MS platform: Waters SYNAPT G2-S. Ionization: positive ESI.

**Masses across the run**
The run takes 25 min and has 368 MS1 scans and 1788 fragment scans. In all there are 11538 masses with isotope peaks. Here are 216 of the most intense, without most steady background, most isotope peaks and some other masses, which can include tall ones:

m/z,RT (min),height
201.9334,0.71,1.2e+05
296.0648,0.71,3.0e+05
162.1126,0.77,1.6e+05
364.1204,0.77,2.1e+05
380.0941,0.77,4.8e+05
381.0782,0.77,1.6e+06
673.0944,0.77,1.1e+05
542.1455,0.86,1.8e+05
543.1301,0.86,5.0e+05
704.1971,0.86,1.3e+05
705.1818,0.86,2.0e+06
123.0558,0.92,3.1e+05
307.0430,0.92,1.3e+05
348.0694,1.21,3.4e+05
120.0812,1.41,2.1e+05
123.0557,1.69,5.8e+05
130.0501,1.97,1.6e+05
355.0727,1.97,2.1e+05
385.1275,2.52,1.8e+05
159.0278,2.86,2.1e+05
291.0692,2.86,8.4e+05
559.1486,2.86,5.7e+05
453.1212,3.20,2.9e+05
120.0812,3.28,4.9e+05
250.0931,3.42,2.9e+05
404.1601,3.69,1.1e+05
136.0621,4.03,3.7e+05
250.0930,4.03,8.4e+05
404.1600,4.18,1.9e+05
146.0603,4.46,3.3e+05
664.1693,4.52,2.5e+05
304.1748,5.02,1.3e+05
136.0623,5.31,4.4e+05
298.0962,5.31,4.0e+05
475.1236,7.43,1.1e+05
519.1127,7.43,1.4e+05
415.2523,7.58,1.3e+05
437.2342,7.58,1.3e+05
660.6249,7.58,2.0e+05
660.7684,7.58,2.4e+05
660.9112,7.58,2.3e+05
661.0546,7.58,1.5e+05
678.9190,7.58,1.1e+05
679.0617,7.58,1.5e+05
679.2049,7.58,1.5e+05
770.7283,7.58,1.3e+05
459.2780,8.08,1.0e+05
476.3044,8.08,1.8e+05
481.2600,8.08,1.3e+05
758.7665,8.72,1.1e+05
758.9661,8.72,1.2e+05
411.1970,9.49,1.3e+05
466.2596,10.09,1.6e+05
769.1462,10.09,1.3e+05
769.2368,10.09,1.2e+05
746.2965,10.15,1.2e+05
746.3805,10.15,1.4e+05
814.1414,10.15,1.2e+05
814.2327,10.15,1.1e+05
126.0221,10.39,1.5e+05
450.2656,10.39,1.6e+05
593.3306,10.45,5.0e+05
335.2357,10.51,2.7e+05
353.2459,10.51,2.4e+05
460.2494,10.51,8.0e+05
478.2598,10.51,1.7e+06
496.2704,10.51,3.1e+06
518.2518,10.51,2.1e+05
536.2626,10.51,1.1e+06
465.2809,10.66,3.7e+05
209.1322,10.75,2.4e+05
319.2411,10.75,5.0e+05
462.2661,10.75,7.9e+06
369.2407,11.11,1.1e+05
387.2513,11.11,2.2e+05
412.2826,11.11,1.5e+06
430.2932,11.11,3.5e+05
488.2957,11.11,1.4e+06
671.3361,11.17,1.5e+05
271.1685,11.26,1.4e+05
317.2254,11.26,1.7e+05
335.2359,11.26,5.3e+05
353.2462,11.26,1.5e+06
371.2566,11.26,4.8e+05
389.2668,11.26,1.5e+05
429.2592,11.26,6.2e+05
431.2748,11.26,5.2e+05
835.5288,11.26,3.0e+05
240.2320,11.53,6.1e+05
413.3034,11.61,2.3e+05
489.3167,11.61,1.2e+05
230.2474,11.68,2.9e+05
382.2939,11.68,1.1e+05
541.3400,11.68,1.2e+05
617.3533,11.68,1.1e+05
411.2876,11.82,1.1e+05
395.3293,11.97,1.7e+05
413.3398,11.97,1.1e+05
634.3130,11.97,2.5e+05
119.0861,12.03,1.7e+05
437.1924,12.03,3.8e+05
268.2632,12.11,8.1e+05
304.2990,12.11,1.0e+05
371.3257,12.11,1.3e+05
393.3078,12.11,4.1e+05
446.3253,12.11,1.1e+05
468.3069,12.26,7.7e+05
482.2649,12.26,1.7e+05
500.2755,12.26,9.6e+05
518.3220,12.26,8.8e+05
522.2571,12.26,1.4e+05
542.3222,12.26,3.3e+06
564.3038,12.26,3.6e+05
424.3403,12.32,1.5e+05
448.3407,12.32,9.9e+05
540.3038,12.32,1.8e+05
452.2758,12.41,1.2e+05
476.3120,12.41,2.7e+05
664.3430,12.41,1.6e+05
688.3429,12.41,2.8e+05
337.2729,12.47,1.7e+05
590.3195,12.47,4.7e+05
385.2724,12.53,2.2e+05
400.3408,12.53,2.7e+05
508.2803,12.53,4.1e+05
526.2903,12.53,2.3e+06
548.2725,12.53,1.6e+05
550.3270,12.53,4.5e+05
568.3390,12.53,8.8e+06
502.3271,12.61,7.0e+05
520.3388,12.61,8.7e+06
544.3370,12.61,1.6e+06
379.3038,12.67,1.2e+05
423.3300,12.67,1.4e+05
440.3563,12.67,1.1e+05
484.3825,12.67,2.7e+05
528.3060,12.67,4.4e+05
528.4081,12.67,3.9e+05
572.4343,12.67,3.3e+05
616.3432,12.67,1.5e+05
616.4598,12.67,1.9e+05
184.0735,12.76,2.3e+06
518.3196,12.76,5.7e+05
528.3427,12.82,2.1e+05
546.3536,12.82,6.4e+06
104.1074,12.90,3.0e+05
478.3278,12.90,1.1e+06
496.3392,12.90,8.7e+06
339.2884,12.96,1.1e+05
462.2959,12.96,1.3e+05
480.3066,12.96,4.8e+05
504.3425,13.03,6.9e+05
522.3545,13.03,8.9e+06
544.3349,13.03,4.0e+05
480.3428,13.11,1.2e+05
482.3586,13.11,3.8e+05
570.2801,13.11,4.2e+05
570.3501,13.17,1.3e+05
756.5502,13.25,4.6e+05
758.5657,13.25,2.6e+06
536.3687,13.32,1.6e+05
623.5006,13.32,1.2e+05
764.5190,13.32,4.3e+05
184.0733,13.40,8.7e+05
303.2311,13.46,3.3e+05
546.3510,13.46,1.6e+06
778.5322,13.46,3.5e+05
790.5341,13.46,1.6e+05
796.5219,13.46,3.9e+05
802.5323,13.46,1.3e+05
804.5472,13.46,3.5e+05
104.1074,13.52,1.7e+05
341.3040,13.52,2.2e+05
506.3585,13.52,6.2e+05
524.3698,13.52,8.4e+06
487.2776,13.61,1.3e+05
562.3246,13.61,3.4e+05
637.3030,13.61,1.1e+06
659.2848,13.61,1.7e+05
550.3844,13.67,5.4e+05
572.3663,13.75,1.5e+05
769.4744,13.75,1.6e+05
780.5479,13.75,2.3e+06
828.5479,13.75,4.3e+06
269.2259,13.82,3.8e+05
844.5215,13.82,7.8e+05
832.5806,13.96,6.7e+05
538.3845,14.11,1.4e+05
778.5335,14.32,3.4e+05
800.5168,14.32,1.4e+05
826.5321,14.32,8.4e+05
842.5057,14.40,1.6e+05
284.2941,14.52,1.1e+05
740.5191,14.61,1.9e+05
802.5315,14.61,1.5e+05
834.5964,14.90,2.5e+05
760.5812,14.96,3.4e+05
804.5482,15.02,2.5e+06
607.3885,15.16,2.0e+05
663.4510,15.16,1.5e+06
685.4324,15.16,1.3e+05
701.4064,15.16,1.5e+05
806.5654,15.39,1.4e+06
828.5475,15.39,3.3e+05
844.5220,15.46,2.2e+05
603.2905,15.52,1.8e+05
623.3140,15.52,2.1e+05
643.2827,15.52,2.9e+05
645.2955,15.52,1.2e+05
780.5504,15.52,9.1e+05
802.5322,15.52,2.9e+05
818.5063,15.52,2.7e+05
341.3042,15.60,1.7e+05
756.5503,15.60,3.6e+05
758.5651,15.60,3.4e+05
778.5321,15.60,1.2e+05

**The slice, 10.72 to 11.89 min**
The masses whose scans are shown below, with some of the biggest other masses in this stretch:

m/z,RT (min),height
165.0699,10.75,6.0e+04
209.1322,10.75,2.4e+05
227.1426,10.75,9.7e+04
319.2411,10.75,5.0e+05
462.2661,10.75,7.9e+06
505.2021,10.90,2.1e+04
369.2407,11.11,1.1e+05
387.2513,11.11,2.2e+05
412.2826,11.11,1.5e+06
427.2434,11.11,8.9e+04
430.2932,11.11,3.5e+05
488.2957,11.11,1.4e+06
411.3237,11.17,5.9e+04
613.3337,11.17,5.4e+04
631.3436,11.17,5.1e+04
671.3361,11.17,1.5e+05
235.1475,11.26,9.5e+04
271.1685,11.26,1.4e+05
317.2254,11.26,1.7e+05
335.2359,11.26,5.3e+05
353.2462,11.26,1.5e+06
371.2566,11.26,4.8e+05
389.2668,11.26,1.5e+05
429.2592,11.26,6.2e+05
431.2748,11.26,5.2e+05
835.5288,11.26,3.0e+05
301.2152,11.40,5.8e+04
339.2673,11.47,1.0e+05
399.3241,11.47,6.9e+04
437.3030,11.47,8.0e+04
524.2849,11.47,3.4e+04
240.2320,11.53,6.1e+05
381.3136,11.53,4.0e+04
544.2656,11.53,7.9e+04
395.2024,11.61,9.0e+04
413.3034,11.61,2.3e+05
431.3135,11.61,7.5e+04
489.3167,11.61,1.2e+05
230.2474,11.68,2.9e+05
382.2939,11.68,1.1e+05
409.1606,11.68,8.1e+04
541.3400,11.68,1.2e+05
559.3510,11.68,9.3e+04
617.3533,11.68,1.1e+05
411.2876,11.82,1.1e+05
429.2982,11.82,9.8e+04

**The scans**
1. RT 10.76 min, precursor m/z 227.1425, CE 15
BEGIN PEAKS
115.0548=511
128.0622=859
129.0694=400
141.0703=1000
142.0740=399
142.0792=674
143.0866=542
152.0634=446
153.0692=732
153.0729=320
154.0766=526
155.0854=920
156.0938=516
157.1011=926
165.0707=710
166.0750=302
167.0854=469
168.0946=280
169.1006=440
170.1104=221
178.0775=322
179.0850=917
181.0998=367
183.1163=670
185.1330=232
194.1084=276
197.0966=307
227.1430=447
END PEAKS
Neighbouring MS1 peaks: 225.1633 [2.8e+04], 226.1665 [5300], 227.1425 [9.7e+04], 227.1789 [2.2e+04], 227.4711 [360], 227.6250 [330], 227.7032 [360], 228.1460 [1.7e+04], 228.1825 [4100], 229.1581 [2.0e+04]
Ion formula probably C16H19O+. Confidence 0.75.
Peak assignments: 227.1430 = C16H19O+ precursor; 197.0966 = C14H13O+ (loss of C2H6); 194.1084 = C15H14+•; 185.1330 = C14H17+ (loss of C2H2O); 183.1163 = C14H15+ (loss of C2H4O); 179.0850 = C14H11+; 169.1006 = C13H13+ (loss of C3H6O); 168.0946 = C13H12+•; 167.0854 = C13H11+ (loss of C3H8O); 165.0707 = C13H9+; 157.1011 = C12H13+ (loss of C4H6O); 156.0938 = C12H12+•; 155.0854 = C12H11+ (loss of C4H8O); 143.0866 = C11H11+ (loss of C5H8O); 141.0703 = C11H9+ (loss of C5H10O); 129.0694 = C10H9+ (loss of C6H10O); 128.0622 = C10H8+•; 115.0548 = C9H7+ (loss of C7H12O)

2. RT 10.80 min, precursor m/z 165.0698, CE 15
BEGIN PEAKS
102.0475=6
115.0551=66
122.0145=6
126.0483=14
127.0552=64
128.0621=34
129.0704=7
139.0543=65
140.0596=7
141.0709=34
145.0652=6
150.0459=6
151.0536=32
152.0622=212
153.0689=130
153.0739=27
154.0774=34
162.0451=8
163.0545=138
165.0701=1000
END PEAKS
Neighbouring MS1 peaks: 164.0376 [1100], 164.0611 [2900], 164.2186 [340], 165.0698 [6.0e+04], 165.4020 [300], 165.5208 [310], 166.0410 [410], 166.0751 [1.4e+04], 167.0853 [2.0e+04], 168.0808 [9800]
Ion formula probably C13H9+.

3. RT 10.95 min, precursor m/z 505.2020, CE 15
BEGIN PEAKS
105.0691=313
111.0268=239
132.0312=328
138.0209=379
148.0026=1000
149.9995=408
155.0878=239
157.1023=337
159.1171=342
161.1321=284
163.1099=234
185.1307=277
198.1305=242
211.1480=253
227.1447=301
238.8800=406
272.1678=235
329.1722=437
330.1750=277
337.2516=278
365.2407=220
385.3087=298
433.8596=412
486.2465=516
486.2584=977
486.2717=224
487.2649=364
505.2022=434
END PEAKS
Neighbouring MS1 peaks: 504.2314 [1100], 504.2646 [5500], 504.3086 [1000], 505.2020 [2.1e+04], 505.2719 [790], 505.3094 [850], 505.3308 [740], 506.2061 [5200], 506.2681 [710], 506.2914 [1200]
Mass differences fit C6H8O6 to 329.1722. Low-mass fragments fit 161.1321 C12H17+, 159.1171 C12H15+.

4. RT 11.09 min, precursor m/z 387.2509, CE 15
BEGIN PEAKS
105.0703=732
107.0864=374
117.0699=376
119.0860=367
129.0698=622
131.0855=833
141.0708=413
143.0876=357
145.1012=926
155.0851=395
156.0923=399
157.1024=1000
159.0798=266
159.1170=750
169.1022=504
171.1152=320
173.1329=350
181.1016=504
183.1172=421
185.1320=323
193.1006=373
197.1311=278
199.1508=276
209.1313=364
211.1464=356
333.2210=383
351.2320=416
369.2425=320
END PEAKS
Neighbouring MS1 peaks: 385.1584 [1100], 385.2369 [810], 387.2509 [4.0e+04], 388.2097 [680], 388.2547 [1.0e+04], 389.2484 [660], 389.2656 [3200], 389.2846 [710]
The ion is C24H35O4+. Confidence 0.98.
Peak assignments: 369.2425 = C24H33O3+ (loss of H2O); 351.2320 = C24H31O2+ (loss of 2 H2O); 333.2210 = C24H29O+ (loss of 3 H2O); 193.1006 = C15H13+; 185.1320 = C14H17+; 183.1172 = C14H15+; 181.1016 = C14H13+; 173.1329 = C13H17+; 169.1022 = C13H13+; 159.1170 = C12H15+; 159.0798 = C11H11O+; 157.1024 = C12H13+; 155.0851 = C12H11+; 145.1012 = C11H13+; 141.0708 = C11H9+; 131.0855 = C10H11+; 129.0698 = C10H9+; 119.0860 = C9H11+; 117.0699 = C9H9+; 107.0864 = C8H11+; 105.0703 = C8H9+

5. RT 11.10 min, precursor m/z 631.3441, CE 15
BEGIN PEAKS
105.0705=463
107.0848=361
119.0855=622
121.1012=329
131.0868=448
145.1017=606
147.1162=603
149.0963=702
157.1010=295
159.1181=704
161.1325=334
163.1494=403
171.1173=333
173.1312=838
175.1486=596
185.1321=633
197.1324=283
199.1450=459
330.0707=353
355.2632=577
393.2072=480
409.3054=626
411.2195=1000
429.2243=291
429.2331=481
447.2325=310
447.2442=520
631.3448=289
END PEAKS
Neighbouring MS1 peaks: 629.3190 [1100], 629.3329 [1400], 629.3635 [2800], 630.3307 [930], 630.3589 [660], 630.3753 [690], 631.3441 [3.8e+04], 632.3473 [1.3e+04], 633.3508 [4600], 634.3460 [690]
Low-mass fragments fit 171.1173 C13H15+, 161.1325 C12H17+, 157.1010 C12H13+, 149.0963 C10H13O+, 145.1017 C11H13+, 121.1012 C9H13+, 119.0855 C9H11+, 105.0705 C8H9+.

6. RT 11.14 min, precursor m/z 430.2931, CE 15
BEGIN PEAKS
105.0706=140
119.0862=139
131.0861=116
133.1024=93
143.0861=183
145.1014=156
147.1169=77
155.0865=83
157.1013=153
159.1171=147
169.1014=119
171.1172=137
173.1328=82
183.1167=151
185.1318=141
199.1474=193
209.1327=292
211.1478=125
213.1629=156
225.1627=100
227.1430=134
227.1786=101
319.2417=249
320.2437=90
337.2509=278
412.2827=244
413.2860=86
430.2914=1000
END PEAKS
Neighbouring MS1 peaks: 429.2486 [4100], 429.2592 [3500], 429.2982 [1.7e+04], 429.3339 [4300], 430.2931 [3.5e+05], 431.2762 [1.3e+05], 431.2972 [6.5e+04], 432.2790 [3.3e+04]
Putatively glycocholic acid (C26H43NO6, [M+H-2H2O]+): CC(CCC(=O)NCC(=O)O)C1CCC2C3C(O)CC4CC(O)CCC4(C)C3CC(O)C12C Isomers are not excluded. Class: Lipids and lipid-like molecules / Steroids and steroid derivatives.
Peak assignments: 430.2914 = C26H40NO4+ precursor; 319.2417 = C24H31+; 227.1430 = C16H19O+; 211.1478 = C16H19+; 209.1327 = C16H17+; 183.1167 = C14H15+; 173.1328 = C13H17+; 171.1172 = C13H15+; 159.1171 = C12H15+; 157.1013 = C12H13+; 147.1169 = C11H15+; 145.1014 = C11H13+; 143.0861 = C11H11+; 133.1024 = C10H13+; 131.0861 = C10H11+; 119.0862 = C9H11+

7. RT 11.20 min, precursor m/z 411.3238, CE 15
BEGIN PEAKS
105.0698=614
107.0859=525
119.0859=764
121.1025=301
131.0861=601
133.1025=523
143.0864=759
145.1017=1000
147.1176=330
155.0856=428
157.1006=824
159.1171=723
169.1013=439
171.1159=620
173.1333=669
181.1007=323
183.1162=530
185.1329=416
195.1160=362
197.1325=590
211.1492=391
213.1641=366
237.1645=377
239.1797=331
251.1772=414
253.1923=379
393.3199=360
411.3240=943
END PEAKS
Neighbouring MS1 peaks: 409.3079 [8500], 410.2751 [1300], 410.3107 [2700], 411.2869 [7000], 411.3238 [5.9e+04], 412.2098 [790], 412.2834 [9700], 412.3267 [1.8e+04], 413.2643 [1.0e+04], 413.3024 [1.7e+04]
Low-mass fragments fit 173.1333 C13H17+, 169.1013 C13H13+, 159.1171 C12H15+, 155.0856 C12H11+, 147.1176 C11H15+, 145.1017 C11H13+, 143.0864 C11H11+, 131.0861 C10H11+, 119.0859 C9H11+, 107.0859 C8H11+, 105.0698 C8H9+.

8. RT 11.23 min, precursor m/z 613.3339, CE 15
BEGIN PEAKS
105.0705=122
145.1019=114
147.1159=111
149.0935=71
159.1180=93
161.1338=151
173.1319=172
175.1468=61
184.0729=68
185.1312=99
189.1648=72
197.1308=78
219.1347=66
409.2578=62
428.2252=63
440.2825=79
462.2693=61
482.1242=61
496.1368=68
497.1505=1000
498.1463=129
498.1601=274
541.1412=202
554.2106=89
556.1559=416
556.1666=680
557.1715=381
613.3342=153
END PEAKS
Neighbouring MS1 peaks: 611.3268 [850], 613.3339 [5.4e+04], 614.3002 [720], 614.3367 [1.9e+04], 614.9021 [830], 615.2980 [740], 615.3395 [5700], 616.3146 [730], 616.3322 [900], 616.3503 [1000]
Low-mass fragments fit 145.1019 C11H13+, 105.0705 C8H9+.

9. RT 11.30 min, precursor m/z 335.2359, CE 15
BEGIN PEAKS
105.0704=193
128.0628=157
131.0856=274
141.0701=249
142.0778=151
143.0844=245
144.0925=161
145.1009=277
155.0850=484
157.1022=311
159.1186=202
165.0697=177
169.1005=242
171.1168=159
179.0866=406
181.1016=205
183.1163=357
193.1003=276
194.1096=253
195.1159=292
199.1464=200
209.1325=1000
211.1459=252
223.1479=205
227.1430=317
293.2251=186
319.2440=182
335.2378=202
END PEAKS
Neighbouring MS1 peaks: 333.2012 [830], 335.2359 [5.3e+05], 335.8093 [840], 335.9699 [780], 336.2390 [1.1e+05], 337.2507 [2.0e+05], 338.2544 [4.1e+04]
The ion is C24H31O+. This ion alone may not settle the call. Confidence 0.97.
Peak assignments: 335.2378 = C24H31O+ precursor; 227.1430 = C16H19O+ (loss of C8H12); 223.1479 = C17H19+ (loss of C7H12O); 209.1325 = C16H17+ (loss of C8H14O); 194.1096 = C15H14+•; 183.1163 = C14H15+ (loss of C10H16O); 181.1016 = C14H13+ (loss of C10H18O); 179.0866 = C14H11+ (loss of C10H20O); 171.1168 = C13H15+ (loss of C11H16O); 165.0697 = C13H9+ (loss of C11H22O); 157.1022 = C12H13+ (loss of C12H18O); 155.0850 = C12H11+ (loss of C12H20O); 145.1009 = C11H13+ (loss of C13H18O); 142.0778 = C11H10+•; 141.0701 = C11H9+ (loss of C13H22O); 131.0856 = C10H11+; 128.0628 = C10H8+•; 105.0704 = C8H9+

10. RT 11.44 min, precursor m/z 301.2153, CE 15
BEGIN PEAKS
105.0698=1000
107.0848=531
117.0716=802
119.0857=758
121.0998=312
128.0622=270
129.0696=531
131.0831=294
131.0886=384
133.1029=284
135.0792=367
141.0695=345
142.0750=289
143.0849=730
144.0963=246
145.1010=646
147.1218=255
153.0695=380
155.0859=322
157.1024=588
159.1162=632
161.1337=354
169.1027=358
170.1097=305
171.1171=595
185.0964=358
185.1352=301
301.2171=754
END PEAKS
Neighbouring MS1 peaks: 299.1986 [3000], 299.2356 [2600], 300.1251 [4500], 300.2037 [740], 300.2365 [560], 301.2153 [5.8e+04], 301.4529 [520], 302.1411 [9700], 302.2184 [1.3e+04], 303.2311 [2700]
The ion is C20H29O2+. Confidence 0.99.
Peak assignments: 301.2171 = C20H29O2+ precursor; 185.0964 = C13H13O+ (loss of C7H16O); 171.1171 = C13H15+ (loss of C7H14O2); 170.1097 = C13H14+•; 161.1337 = C12H17+ (loss of C8H12O2); 159.1162 = C12H15+ (loss of C8H14O2); 157.1024 = C12H13+ (loss of C8H16O2); 155.0859 = C12H11+ (loss of C8H18O2); 153.0695 = C12H9+; 145.1010 = C11H13+ (loss of C9H16O2); 143.0849 = C11H11+ (loss of C9H18O2); 141.0695 = C11H9+ (loss of C9H20O2); 129.0696 = C10H9+ (loss of C10H20O2); 128.0622 = C10H8+•; 119.0857 = C9H11+ (loss of C11H18O2); 107.0848 = C8H11+ (loss of C12H18O2); 105.0698 = C8H9+ (loss of C12H20O2)

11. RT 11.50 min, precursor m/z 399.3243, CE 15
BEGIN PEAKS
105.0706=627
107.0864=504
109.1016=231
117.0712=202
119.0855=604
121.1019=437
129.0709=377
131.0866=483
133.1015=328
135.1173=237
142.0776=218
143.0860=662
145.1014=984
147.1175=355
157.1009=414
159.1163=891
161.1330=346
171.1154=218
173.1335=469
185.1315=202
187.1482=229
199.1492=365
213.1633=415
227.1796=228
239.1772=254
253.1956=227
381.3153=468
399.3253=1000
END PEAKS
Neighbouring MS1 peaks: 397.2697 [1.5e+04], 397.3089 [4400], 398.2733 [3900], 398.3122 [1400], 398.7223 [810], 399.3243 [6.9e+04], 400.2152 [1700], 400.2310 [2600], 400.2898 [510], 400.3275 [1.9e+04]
The ion is C27H43O2+. Confidence 1.00. Likely class: Steroids and steroid derivatives.
Structure candidates for C27H46O4 [M+H-2H2O]+, most likely first: 3alpha,7alpha,12alpha-trihydroxy-5beta-cholestan-26-al, CC(C=O)CCCC(C)C1CCC2C3C(O)CC4CC(O)CCC4(C)C3CC(O)C12C 15%; other 85%
Peak assignments: 399.3253 = C27H43O2+ precursor; 381.3153 = C27H41O+ (loss of H2O); 253.1956 = C19H25+ (loss of C8H18O2); 227.1796 = C17H23+ (loss of C10H20O2); 213.1633 = C16H21+ (loss of C11H22O2); 199.1492 = C15H19+; 187.1482 = C14H19+; 173.1335 = C13H17+; 161.1330 = C12H17+; 159.1163 = C12H15+; 157.1009 = C12H13+; 147.1175 = C11H15+; 145.1014 = C11H13+; 143.0860 = C11H11+; 142.0776 = C11H10+•; 135.1173 = C10H15+; 133.1015 = C10H13+; 131.0866 = C10H11+; 129.0709 = C10H9+; 121.1019 = C9H13+; 119.0855 = C9H11+; 109.1016 = C8H13+; 107.0864 = C8H11+; 105.0706 = C8H9+

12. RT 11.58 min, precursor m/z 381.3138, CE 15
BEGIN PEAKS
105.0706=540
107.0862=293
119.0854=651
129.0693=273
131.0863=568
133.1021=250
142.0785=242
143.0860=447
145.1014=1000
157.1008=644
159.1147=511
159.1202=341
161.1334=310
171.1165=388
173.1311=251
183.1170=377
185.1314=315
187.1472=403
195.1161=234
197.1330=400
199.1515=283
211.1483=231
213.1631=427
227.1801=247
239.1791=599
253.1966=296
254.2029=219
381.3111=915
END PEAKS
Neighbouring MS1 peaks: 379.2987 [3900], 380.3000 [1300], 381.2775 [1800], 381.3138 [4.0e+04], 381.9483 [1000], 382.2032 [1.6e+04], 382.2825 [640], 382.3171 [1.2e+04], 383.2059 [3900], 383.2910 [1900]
The ion is C27H41O+. Confidence 0.99. Likely class: Steroids and steroid derivatives.
Peak assignments: 254.2029 = C19H26+•; 253.1966 = C19H25+ (loss of C8H16O); 239.1791 = C18H23+ (loss of C9H18O); 227.1801 = C17H23+ (loss of C10H18O); 211.1483 = C16H19+ (loss of C11H22O); 197.1330 = C15H17+ (loss of C12H24O); 183.1170 = C14H15+ (loss of C13H26O); 171.1165 = C13H15+; 161.1334 = C12H17+; 157.1008 = C12H13+; 145.1014 = C11H13+; 143.0860 = C11H11+; 142.0785 = C11H10+•; 133.1021 = C10H13+; 131.0863 = C10H11+; 129.0693 = C10H9+; 119.0854 = C9H11+; 107.0862 = C8H11+; 105.0706 = C8H9+

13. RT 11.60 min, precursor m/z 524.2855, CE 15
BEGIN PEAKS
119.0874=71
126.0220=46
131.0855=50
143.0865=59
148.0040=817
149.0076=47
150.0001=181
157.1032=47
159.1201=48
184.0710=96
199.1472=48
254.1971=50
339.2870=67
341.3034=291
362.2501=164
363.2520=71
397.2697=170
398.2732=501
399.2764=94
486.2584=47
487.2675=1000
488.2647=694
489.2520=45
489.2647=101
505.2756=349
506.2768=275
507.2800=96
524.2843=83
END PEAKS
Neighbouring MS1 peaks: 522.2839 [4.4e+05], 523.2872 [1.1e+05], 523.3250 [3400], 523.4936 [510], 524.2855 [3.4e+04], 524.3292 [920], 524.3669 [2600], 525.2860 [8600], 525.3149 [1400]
Mass differences fit H2O to 506.2768. Low-mass fragments fit 143.0865 C11H11+.

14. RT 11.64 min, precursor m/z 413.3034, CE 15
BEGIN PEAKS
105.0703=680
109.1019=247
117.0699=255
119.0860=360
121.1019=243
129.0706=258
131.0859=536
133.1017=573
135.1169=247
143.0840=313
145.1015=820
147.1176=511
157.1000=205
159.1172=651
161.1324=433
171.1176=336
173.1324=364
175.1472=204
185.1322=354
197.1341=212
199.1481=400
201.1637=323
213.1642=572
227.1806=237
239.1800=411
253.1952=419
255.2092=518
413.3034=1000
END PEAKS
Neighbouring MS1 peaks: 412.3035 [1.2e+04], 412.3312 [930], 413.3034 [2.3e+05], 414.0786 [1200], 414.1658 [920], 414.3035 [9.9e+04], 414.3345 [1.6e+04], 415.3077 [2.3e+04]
The ion is best explained as C27H41O3+.
Peak assignments: 413.3034 = C27H41O3+ precursor; 253.1952 = C19H25+ (loss of C8H16O3); 239.1800 = C18H23+ (loss of C9H18O3); 227.1806 = C17H23+ (loss of C10H18O3); 213.1642 = C16H21+; 201.1637 = C15H21+; 199.1481 = C15H19+; 185.1322 = C14H17+; 173.1324 = C13H17+; 171.1176 = C13H15+; 161.1324 = C12H17+; 159.1172 = C12H15+; 147.1176 = C11H15+; 145.1015 = C11H13+; 135.1169 = C10H15+; 133.1017 = C10H13+; 131.0859 = C10H11+; 129.0706 = C10H9+; 121.1019 = C9H13+; 119.0860 = C9H11+; 117.0699 = C9H9+; 109.1019 = C8H13+; 105.0703 = C8H9+

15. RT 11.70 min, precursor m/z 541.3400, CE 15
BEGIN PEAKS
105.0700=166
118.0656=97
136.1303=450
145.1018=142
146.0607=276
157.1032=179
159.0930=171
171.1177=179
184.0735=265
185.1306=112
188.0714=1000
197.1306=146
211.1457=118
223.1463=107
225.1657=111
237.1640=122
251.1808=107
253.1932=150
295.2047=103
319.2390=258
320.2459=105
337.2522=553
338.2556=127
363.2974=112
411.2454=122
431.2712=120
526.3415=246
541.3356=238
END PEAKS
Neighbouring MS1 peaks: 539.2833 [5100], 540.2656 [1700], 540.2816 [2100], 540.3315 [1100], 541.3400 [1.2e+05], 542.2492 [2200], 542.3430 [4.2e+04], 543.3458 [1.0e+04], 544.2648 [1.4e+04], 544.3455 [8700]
Ion formula probably C35H45N2O3+. Confidence 0.56.
Peak assignments: 431.2712 = C28H35N2O2+ (loss of C7H10O); 411.2454 = C28H31N2O+ (loss of C7H14O2); 337.2522 = C24H33O+; 320.2459 = C19H32N2O2+•; 319.2390 = C19H31N2O2+; 251.1808 = C19H23+; 237.1640 = C18H21+; 188.0714 = C11H10NO2+; 171.1177 = C13H15+; 146.0607 = C9H8NO+; 145.1018 = C11H13+; 118.0656 = C8H8N+; 105.0700 = C8H9+

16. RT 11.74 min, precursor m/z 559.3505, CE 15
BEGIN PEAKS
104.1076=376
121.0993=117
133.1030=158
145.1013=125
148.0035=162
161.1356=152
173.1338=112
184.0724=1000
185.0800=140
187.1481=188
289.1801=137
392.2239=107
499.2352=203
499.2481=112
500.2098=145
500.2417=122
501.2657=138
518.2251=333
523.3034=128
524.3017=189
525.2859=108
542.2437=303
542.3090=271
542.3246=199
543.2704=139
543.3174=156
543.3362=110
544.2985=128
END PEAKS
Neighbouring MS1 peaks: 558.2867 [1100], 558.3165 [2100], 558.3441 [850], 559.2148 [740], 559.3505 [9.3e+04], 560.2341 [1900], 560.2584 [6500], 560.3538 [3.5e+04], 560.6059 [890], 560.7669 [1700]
Low-mass fragments fit 145.1013 C11H13+, 104.1076 C5H14NO+. Commonly read as 104.1076 (choline), though other structures fit.

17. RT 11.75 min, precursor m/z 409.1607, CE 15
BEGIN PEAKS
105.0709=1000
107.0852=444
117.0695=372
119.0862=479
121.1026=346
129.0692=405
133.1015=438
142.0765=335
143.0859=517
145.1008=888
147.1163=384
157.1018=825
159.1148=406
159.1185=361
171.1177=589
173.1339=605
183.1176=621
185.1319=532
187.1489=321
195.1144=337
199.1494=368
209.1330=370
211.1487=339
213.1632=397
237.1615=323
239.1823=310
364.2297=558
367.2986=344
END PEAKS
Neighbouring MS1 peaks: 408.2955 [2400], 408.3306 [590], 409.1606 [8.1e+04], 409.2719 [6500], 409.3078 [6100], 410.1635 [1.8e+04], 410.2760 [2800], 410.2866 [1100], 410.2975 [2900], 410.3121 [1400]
Ion formula probably C22H26NaO6+. Confidence 0.71.
Peak assignments: 213.1632 = C16H21+ (loss of C6H5NaO6); 211.1487 = C16H19+ (loss of C6H7NaO6); 209.1330 = C16H17+; 199.1494 = C15H19+; 187.1489 = C14H19+; 185.1319 = C14H17+; 183.1176 = C14H15+; 173.1339 = C13H17+; 171.1177 = C13H15+; 157.1018 = C12H13+; 147.1163 = C11H15+; 145.1008 = C11H13+; 143.0859 = C11H11+; 133.1015 = C10H13+; 119.0862 = C9H11+; 117.0695 = C9H9+; 107.0852 = C8H11+; 105.0709 = C8H9+

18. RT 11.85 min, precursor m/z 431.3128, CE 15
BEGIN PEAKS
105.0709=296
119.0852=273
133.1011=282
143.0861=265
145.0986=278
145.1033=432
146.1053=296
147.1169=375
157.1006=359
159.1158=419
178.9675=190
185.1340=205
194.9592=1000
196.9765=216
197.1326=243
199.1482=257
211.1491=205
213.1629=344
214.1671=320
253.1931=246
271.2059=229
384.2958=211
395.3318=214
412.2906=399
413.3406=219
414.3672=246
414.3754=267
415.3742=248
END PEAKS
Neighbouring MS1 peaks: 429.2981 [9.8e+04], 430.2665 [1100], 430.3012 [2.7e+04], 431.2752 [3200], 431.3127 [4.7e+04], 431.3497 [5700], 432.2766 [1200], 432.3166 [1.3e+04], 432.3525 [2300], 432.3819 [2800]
Low-mass fragments fit 147.1169 C11H15+, 143.0861 C11H11+, 133.1011 C10H13+, 119.0852 C9H11+, 105.0709 C8H9+.

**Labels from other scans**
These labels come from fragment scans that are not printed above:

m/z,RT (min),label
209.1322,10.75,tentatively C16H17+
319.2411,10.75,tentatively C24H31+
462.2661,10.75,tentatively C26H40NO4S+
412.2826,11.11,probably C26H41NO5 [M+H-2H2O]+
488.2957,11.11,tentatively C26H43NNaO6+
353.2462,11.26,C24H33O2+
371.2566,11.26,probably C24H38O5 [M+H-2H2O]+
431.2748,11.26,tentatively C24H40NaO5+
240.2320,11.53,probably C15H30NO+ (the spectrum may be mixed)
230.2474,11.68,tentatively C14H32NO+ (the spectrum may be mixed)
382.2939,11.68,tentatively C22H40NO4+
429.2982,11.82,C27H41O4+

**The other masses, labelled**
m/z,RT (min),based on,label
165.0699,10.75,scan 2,tentatively C13H9+
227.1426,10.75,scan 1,tentatively C16H19O+
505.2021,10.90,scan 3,unknown
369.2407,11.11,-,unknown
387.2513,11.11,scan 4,C24H35O4+
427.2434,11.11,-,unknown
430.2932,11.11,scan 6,"putatively glycocholic acid, C26H43NO6 [M+H-2H2O]+"
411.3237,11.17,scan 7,unknown
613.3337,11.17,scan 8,unknown
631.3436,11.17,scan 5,unknown
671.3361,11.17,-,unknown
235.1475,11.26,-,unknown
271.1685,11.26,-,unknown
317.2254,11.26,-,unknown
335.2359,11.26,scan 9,probably C24H31O+
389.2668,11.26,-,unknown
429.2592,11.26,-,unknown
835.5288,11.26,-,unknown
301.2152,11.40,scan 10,C20H29O2+
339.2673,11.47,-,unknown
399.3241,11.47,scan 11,C27H43O2+
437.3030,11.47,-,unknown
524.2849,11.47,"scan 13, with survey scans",probably an isotope peak of 522.2836
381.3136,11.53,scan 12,C27H41O+
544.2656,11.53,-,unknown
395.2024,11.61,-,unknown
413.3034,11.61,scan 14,C27H41O3+
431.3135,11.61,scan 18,unknown
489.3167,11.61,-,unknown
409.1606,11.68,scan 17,tentatively C22H26NaO6+
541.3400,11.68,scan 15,tentatively C35H45N2O3+
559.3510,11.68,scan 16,unknown
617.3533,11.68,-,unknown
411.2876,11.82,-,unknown